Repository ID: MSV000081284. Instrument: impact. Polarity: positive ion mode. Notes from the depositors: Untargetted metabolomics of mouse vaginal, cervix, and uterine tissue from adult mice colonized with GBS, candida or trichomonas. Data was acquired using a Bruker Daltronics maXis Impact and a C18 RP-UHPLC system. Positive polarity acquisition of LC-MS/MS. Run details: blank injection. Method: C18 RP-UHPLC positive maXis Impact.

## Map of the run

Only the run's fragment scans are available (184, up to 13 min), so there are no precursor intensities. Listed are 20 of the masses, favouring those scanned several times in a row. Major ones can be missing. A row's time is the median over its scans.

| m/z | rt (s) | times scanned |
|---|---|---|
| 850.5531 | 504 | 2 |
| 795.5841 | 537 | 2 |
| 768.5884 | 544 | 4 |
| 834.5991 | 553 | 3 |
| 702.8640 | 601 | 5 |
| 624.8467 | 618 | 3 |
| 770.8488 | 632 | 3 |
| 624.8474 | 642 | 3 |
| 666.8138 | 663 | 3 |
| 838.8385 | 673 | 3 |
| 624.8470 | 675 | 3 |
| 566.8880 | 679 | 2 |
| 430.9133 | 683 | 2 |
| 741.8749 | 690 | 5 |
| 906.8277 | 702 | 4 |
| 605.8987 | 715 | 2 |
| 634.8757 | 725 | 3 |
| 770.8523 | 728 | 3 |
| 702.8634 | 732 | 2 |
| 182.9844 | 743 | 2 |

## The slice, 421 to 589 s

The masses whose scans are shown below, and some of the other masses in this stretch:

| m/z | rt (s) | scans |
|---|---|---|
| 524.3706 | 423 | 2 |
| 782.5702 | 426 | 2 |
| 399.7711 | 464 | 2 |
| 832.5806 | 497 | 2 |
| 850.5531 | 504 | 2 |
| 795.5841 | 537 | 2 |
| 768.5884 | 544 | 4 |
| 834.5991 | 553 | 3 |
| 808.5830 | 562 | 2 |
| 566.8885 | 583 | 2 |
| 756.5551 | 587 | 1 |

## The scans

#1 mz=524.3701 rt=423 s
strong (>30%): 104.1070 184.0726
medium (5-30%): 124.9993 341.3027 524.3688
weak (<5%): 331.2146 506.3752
Lipid: LPC 18:0 (C26H54NO7P, [M+H]+). The spectrum gives chain length, not branching or attachment site.
Fragment ions:
- m/z 104.1070 C5H14NO+
- m/z 124.9993 C2H6O4P+
- m/z 184.0726 C5H15NO4P+
- m/z 524.3688 C26H55NO7P+ (precursor)

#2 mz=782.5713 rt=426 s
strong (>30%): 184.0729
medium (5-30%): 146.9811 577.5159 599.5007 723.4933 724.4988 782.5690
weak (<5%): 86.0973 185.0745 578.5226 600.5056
The ion is C42H82NNaO8P+. (p = 0.97).
Fragment ions:
- m/z 86.0973 C5H12N+
- m/z 146.9811 C2H5NaO4P+
- m/z 723.4933 C39H73NaO8P+ loss of C3H9N
- m/z 782.5690 C42H82NNaO8P+ (precursor)

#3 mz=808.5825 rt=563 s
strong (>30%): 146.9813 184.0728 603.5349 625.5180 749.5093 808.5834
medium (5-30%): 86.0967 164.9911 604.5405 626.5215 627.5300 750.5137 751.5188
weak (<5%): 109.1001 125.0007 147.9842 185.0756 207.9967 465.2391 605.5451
Level 3: C44H84NO8P | [M+Na]+ | PC 36:2 or isomer. Sum composition; the individual chains are not resolved.
Fragment ions:
- m/z 86.0967 C5H12N+
- m/z 146.9813 C2H5NaO4P+
- m/z 749.5093 C41H75NaO8P+ loss of C3H9N
- m/z 808.5834 C44H84NNaO8P+ (precursor)

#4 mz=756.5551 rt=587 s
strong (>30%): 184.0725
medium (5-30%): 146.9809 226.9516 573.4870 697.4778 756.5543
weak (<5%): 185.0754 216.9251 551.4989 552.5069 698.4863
C42H79NO8P+; most likely C42H78NO8P as [M+H]+. No structure assigned. (p = 0.94).
Fragment ions:
- m/z 184.0725 C5H15NO4P+
- m/z 573.4870 C37H65O4+
- m/z 697.4778 C39H70O8P+ loss of C3H9N

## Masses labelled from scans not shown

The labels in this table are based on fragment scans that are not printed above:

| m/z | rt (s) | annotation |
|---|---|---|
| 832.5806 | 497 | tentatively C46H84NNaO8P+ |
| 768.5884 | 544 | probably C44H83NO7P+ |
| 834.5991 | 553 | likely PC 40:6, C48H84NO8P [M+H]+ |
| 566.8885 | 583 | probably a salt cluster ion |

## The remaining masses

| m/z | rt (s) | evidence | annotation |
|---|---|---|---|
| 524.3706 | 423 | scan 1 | LPC 18:0, C26H54NO7P [M+H]+ |
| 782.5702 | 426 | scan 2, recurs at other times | C42H82NNaO8P+ (perhaps background, or a peak's tail) |
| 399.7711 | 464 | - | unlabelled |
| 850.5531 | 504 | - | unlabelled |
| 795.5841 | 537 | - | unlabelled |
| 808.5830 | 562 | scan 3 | tentatively PC 36:2 or an isomer, C44H84NO8P [M+Na]+ |
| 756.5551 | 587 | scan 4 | probably C42H78NO8P [M+H]+ |